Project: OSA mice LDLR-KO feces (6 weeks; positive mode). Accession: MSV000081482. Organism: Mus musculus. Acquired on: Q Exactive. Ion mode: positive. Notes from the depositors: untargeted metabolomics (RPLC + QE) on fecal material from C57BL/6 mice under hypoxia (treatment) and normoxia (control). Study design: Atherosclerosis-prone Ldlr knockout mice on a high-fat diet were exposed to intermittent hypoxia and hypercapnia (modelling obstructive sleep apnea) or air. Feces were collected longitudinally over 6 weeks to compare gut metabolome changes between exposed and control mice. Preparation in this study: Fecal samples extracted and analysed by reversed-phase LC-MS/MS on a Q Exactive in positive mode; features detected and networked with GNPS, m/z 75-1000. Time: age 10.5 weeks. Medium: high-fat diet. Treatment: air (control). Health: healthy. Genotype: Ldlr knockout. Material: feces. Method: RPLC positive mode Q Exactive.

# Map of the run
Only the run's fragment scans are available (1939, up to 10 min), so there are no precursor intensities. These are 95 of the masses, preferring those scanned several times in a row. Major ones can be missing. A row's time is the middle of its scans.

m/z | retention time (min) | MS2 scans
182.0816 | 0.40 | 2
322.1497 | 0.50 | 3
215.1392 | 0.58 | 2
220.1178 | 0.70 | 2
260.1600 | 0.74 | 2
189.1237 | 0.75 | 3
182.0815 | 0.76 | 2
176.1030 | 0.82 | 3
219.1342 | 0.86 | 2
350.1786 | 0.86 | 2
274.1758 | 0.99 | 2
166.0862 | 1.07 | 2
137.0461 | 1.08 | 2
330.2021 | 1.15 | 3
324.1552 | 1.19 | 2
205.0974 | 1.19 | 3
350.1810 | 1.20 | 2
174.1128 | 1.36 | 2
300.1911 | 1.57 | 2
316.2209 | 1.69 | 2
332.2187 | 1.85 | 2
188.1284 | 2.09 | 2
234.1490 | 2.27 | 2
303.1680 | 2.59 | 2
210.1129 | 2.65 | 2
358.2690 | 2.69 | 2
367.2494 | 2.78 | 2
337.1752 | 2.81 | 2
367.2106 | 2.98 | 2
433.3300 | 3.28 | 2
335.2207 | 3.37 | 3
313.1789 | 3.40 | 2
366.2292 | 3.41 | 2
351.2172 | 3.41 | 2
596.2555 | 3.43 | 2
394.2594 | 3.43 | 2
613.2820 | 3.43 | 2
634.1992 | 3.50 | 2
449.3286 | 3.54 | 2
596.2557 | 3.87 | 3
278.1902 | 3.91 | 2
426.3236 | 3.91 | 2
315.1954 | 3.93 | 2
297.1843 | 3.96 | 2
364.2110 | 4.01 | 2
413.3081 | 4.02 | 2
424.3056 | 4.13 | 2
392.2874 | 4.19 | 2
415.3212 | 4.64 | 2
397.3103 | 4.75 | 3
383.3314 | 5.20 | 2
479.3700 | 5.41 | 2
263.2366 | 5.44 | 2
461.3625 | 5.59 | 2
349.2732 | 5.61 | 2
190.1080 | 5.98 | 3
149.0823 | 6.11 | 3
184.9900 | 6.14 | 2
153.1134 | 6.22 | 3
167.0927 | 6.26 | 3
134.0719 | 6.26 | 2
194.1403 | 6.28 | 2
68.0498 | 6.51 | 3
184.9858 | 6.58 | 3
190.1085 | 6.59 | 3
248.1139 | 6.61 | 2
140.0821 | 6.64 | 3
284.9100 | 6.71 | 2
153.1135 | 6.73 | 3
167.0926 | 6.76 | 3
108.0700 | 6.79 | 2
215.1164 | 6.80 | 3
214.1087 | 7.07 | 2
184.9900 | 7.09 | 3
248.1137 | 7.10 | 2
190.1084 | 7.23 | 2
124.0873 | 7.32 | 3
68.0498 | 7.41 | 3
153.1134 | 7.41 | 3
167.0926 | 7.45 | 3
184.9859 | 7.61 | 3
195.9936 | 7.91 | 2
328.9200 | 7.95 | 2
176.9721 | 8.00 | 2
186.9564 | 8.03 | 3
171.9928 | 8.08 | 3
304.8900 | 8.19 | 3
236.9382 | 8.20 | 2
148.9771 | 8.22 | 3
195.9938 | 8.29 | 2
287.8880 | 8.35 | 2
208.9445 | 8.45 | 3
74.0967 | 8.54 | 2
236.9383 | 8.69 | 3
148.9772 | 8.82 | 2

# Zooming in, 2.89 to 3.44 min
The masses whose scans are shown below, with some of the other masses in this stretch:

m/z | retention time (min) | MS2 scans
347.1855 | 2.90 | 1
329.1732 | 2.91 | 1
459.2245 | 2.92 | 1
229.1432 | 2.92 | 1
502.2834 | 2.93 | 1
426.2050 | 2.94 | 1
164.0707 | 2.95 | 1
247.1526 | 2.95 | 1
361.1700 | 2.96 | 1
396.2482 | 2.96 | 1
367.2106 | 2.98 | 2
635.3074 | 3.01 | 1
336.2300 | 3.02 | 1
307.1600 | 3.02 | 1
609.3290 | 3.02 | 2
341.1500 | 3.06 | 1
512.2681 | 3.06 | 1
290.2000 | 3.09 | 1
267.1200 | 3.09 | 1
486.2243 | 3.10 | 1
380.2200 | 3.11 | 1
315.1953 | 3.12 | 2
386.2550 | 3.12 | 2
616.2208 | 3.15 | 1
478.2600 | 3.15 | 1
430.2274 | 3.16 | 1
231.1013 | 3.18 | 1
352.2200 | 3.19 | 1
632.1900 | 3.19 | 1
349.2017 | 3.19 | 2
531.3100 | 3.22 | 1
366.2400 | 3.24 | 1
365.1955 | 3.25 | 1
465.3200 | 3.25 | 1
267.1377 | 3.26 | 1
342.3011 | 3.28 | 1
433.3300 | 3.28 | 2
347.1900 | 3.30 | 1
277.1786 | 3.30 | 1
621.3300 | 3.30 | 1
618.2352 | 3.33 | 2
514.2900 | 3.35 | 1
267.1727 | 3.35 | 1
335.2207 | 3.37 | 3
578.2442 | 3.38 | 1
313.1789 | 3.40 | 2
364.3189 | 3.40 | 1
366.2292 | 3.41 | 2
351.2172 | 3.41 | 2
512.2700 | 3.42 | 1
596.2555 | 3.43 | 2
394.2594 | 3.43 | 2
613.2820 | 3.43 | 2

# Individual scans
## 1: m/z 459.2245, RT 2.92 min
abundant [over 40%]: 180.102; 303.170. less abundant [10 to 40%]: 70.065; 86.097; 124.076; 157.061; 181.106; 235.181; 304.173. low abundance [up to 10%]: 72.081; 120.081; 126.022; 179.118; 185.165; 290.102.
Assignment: Formula candidates: C23H31N4O6+, score 0.14. Low-mass fragments fit 120.081 C8H10N+, 86.097 C5H12N+, 72.081 C4H10N+, 70.065 C4H8N+.

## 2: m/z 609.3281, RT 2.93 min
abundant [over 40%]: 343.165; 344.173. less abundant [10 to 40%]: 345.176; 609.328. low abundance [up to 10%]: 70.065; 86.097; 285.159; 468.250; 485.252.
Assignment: Tentative composition C33H45N4O7+. (p = 0.79). Likely class: Tetrapyrroles and derivatives.
Annotated peaks: 70.065 C4H8N+; 86.097 C5H12N+; 285.159 C17H21N2O2+; 343.165 C19H23N2O4+; 344.173 C16H26NO7+; 485.252 C28H37O7+; 609.328 C33H45N4O7+ precursor

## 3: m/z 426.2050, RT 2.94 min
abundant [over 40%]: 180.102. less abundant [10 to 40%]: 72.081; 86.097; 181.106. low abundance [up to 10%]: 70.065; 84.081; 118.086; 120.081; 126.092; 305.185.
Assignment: Formula candidates: C20H32N3O5S+, score 0.13. Low-mass fragments fit 120.081 C8H10N+, 118.086 C5H12NO2+, 86.097 C5H12N+, 72.081 C4H10N+, 70.065 C4H8N+.

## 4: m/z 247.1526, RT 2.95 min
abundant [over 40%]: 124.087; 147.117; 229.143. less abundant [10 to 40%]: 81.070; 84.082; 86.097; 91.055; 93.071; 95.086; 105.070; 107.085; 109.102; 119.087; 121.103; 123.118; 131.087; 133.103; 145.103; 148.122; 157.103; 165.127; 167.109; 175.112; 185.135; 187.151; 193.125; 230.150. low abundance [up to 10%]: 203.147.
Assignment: Losses from the precursor: H2O to 229.143. Low-mass fragments fit 147.117 C11H15+, 109.102 C8H13+, 107.085 C8H11+, 105.070 C8H9+, 95.086 C7H11+, 93.071 C7H9+, 91.055 C7H7+, 86.097 C5H12N+, 84.082 C5H10N+, 81.070 C6H9+.

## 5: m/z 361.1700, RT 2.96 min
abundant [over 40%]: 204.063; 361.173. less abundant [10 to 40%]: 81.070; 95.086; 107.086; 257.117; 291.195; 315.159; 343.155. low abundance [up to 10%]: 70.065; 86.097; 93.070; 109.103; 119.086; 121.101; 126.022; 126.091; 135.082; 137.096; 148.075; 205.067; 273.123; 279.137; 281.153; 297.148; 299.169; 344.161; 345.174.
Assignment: Low-mass fragments fit 121.101 C9H13+, 119.086 C9H11+, 107.086 C8H11+, 95.086 C7H11+, 93.070 C7H9+, 86.097 C5H12N+, 81.070 C6H9+, 70.065 C4H8N+.

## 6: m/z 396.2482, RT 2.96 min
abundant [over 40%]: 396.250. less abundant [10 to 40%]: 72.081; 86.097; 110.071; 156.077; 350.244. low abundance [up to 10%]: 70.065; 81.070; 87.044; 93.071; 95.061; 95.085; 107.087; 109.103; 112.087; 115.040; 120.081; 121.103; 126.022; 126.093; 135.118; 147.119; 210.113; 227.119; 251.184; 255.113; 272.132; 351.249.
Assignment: Likely formula C20H33N3O5 ([M+H]+, ion C20H34N3O5+). (p = 0.89). Likely class: Carboxylic acids and derivatives.
Candidates for C20H33N3O5 [M+H]+, with the chance of each: O=C(O)CCCCCCCCCCCCC(=O)NC(Cc1cnc[nH]1)C(=O)O (in silico) 0.15; CCCCCCCCCCOC(=O)CCC(=O)NC(Cc1cnc[nH]1)C(=O)O (in silico) 0.03; not listed 0.82
Annotated peaks: 70.065 C4H8N+; 72.081 C4H10N+; 81.070 C6H9+; 86.097 C5H12N+; 87.044 C4H7O2+; 93.071 C7H9+; 95.061 C5H7N2+; 95.085 C7H11+; 110.071 C5H8N3+; 112.087 C5H10N3+; 120.081 C8H10N+; 156.077 C6H10N3O2+; 210.113 C11H16NO3+; 350.244 C19H32N3O3+ (CH2O2 lost); 396.250 C20H34N3O5+ precursor

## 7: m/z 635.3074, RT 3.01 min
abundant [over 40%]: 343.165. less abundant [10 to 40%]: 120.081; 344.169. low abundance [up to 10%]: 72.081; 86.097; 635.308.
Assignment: Tentative composition C34H43N4O8+. This scan alone may not settle the call. (p = 0.69).
Annotated peaks: 72.081 C4H10N+; 86.097 C5H12N+; 120.081 C8H10N+; 343.165 C19H23N2O4+; 635.308 C34H43N4O8+ precursor

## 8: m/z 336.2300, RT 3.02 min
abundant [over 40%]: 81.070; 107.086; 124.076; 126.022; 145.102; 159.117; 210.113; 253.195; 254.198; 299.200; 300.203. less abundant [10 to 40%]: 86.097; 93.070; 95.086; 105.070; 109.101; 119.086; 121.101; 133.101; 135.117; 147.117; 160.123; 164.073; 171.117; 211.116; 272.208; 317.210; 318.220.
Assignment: Losses from the precursor: H2O to 318.220. Low-mass fragments fit 171.117 C13H15+, 159.117 C12H15+, 147.117 C11H15+, 145.102 C11H13+, 135.117 C10H15+, 133.101 C10H13+, 121.101 C9H13+, 119.086 C9H11+, 109.101 C8H13+, 107.086 C8H11+, 105.070 C8H9+, 95.086 C7H11+, 93.070 C7H9+, 86.097 C5H12N+, 81.070 C6H9+.

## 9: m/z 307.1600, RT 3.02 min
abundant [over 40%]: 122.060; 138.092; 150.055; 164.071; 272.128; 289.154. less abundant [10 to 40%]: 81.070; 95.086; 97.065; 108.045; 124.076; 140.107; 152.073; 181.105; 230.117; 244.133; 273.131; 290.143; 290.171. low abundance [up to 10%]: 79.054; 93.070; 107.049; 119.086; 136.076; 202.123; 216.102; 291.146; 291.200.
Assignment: Low-mass fragments fit 95.086 C7H11+, 93.070 C7H9+, 81.070 C6H9+, 79.054 C6H7+.

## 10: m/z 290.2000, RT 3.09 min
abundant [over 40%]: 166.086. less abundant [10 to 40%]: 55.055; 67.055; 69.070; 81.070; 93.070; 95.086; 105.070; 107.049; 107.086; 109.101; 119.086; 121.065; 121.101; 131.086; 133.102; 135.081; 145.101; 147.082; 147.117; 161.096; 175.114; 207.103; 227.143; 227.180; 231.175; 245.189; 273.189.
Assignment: Low-mass fragments fit 109.101 C8H13+, 95.086 C7H11+, 81.070 C6H9+, 69.070 C5H9+, 67.055 C5H7+, 55.055 C4H7+.

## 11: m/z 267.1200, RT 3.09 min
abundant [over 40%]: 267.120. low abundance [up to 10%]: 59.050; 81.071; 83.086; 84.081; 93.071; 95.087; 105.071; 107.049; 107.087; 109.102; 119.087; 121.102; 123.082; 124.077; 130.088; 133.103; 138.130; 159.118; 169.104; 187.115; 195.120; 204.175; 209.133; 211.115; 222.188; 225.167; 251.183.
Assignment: Low-mass fragments fit 121.102 C9H13+, 109.102 C8H13+, 107.087 C8H11+, 105.071 C8H9+, 95.087 C7H11+, 93.071 C7H9+, 84.081 C5H10N+, 83.086 C6H11+, 81.071 C6H9+, 59.050 C3H7O+.

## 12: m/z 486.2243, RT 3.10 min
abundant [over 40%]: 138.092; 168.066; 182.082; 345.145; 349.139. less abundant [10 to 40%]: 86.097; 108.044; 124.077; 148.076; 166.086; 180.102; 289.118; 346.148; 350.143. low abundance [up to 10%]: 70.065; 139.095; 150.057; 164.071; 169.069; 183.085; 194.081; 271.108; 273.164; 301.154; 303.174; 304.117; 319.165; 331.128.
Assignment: Formula candidates: C23H37NO8P+, score 0.42; C25H32N3O7+, score 0.09. Low-mass fragments fit 86.097 C5H12N+, 70.065 C4H8N+.

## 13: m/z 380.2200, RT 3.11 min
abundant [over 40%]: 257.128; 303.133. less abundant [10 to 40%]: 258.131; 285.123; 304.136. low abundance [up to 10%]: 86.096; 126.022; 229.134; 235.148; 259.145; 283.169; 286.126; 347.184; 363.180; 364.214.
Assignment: Tentative composition C19H30N3O5+. This scan alone may not settle the call. (p = 0.70).
Annotated peaks: 86.096 C5H12N+; 229.134 C14H17N2O+; 235.148 C18H19+; 259.145 C15H19N2O2+; 285.123 C16H17N2O3+; 303.133 C16H19N2O4+

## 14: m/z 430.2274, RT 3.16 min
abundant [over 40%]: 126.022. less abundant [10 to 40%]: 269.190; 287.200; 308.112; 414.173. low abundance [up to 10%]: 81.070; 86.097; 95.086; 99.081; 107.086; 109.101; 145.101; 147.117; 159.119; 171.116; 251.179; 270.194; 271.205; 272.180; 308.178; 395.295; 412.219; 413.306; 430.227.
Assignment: Tentative composition C17H36NO11+. The call may need more than this one scan. Some main peaks are unassigned, so the spectrum may be mixed.

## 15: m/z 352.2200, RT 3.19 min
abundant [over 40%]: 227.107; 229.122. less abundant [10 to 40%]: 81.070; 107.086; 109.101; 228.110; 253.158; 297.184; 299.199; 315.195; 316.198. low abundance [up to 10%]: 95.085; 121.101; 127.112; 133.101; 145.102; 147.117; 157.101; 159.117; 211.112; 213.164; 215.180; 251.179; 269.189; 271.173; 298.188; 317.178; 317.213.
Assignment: Reads as calcium adduct ion (CaC15H38NO3S+). (p = 0.51)

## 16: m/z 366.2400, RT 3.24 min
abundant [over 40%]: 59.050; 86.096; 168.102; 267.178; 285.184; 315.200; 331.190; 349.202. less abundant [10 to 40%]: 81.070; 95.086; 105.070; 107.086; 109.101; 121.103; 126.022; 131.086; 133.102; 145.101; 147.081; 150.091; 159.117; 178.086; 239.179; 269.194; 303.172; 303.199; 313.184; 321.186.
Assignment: Low-mass fragments fit 159.117 C12H15+, 145.101 C11H13+, 133.102 C10H13+, 131.086 C10H11+, 109.101 C8H13+, 107.086 C8H11+, 105.070 C8H9+, 95.086 C7H11+, 86.096 C5H12N+, 81.070 C6H9+, 59.050 C3H7O+.

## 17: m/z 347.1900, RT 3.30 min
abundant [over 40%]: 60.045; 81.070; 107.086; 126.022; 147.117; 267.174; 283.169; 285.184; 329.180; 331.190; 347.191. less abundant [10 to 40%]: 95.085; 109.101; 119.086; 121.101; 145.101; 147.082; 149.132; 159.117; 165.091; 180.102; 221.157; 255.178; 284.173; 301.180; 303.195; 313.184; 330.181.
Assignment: Losses from the precursor: H2O to 329.180. Low-mass fragments fit 159.117 C12H15+, 149.132 C11H17+, 147.117 C11H15+, 145.101 C11H13+, 121.101 C9H13+, 119.086 C9H11+, 109.101 C8H13+, 107.086 C8H11+, 95.085 C7H11+, 81.070 C6H9+, 60.045 C2H6NO+.

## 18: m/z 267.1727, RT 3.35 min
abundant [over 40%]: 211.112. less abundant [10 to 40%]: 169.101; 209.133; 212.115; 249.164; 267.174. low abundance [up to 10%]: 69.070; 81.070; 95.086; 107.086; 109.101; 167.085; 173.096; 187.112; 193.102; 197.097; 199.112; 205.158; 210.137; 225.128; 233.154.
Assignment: Tentatively Methyltrienolone, CC1(O)CCC2C3CCC4=CC(=O)CCC4=C3C=CC21C (C19H24O2, [M+H-H2O]+). This scan alone may not settle the call. (p = 0.64).
Candidates for C19H24O2 [M+H-H2O]+, with the chance of each: Methyltrienolone, CC1(O)CCC2C3CCC4=CC(=O)CCC4=C3C=CC21C 0.64; not listed 0.36
Annotated peaks: 69.070 C5H9+; 81.070 C6H9+; 95.086 C7H11+; 107.086 C8H11+; 109.101 C8H13+; 167.085 C13H11+; 169.101 C13H13+ (C6H10O lost); 173.096 C12H13O+ (C7H10 lost); 187.112 C13H15O+ (C6H8 lost); 193.102 C15H13+ (C4H10O lost); 197.097 C14H13O+ (C5H10 lost); 199.112 C14H15O+ (C5H8 lost); 209.133 C16H17+ (C3H6O lost); 211.112 C15H15O+ (C4H8 lost); 225.128 C16H17O+ (C3H6 lost); 249.164 C19H21+ (H2O lost); 267.174 C19H23O+ precursor

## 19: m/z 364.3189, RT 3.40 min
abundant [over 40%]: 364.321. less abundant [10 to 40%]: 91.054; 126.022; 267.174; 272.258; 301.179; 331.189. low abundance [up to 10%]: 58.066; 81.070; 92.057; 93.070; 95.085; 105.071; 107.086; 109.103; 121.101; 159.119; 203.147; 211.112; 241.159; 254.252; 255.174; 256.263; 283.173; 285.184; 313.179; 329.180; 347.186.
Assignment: Ion formula C23H42NO2+; adduct and structure open.

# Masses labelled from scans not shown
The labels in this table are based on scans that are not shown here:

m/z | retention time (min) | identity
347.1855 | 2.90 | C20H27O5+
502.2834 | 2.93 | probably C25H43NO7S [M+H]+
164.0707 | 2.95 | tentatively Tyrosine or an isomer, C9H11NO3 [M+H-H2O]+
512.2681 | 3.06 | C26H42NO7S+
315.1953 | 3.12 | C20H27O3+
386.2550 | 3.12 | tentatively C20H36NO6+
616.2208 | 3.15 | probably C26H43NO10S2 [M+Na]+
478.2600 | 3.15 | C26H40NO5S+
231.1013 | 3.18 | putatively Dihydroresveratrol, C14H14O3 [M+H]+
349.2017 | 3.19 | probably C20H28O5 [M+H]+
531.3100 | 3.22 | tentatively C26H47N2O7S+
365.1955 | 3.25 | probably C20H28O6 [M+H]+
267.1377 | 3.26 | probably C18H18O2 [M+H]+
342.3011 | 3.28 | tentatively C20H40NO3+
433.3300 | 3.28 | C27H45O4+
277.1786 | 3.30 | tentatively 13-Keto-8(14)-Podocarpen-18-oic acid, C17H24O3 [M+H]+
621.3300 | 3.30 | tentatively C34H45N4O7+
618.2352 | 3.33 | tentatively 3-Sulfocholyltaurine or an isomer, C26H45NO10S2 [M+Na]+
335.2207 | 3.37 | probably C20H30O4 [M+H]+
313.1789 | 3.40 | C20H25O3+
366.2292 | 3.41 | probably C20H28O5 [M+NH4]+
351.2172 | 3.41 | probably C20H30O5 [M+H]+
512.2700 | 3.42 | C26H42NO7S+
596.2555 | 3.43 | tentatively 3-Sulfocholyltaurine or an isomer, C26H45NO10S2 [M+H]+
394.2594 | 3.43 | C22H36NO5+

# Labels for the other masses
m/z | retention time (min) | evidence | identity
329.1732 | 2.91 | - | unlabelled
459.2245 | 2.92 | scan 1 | unlabelled
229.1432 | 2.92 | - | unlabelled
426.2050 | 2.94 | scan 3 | unlabelled
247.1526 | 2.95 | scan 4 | unlabelled
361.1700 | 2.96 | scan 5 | unlabelled
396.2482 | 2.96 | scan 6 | probably C20H33N3O5 [M+H]+
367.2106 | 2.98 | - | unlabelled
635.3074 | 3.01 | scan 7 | tentatively C34H43N4O8+
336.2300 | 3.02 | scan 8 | unlabelled
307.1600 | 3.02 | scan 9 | unlabelled
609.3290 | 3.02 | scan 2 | tentatively C33H45N4O7+
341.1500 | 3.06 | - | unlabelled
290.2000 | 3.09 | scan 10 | unlabelled
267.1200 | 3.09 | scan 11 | unlabelled
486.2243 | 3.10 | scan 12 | unlabelled
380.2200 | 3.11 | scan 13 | tentatively C19H30N3O5+
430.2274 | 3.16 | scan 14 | tentatively C17H36NO11+ (the spectrum may be mixed)
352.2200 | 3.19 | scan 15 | probably a calcium adduct ion
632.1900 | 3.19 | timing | probably [M+K]+ of the molecule that gives 616.2208 (C26H43NO10S2)
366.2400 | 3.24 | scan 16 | unlabelled
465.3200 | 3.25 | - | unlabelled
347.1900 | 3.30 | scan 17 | unlabelled
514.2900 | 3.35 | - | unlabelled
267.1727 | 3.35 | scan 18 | tentatively Methyltrienolone, C19H24O2 [M+H-H2O]+
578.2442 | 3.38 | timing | probably [M+H-H2O]+ of the molecule that gives 596.2555 (tentatively 3-Sulfocholyltaurine or an isomer)
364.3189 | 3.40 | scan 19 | probably C23H42NO2+
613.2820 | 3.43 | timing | probably [M+NH4]+ of the molecule that gives 596.2555 (tentatively 3-Sulfocholyltaurine or an isomer)

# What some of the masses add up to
- At 3.15 min, 2 masses probably come from one molecule, C26H43NO10S2: 616.2208 [M+Na]+ and 632.1900 [M+K]+.
- At 3.43 min, 3 masses probably come from one molecule, tentatively 3-Sulfocholyltaurine or an isomer (C26H45NO10S2): 596.2555 [M+H]+, 613.2820 [M+NH4]+ and 578.2442 [M+H-H2O]+.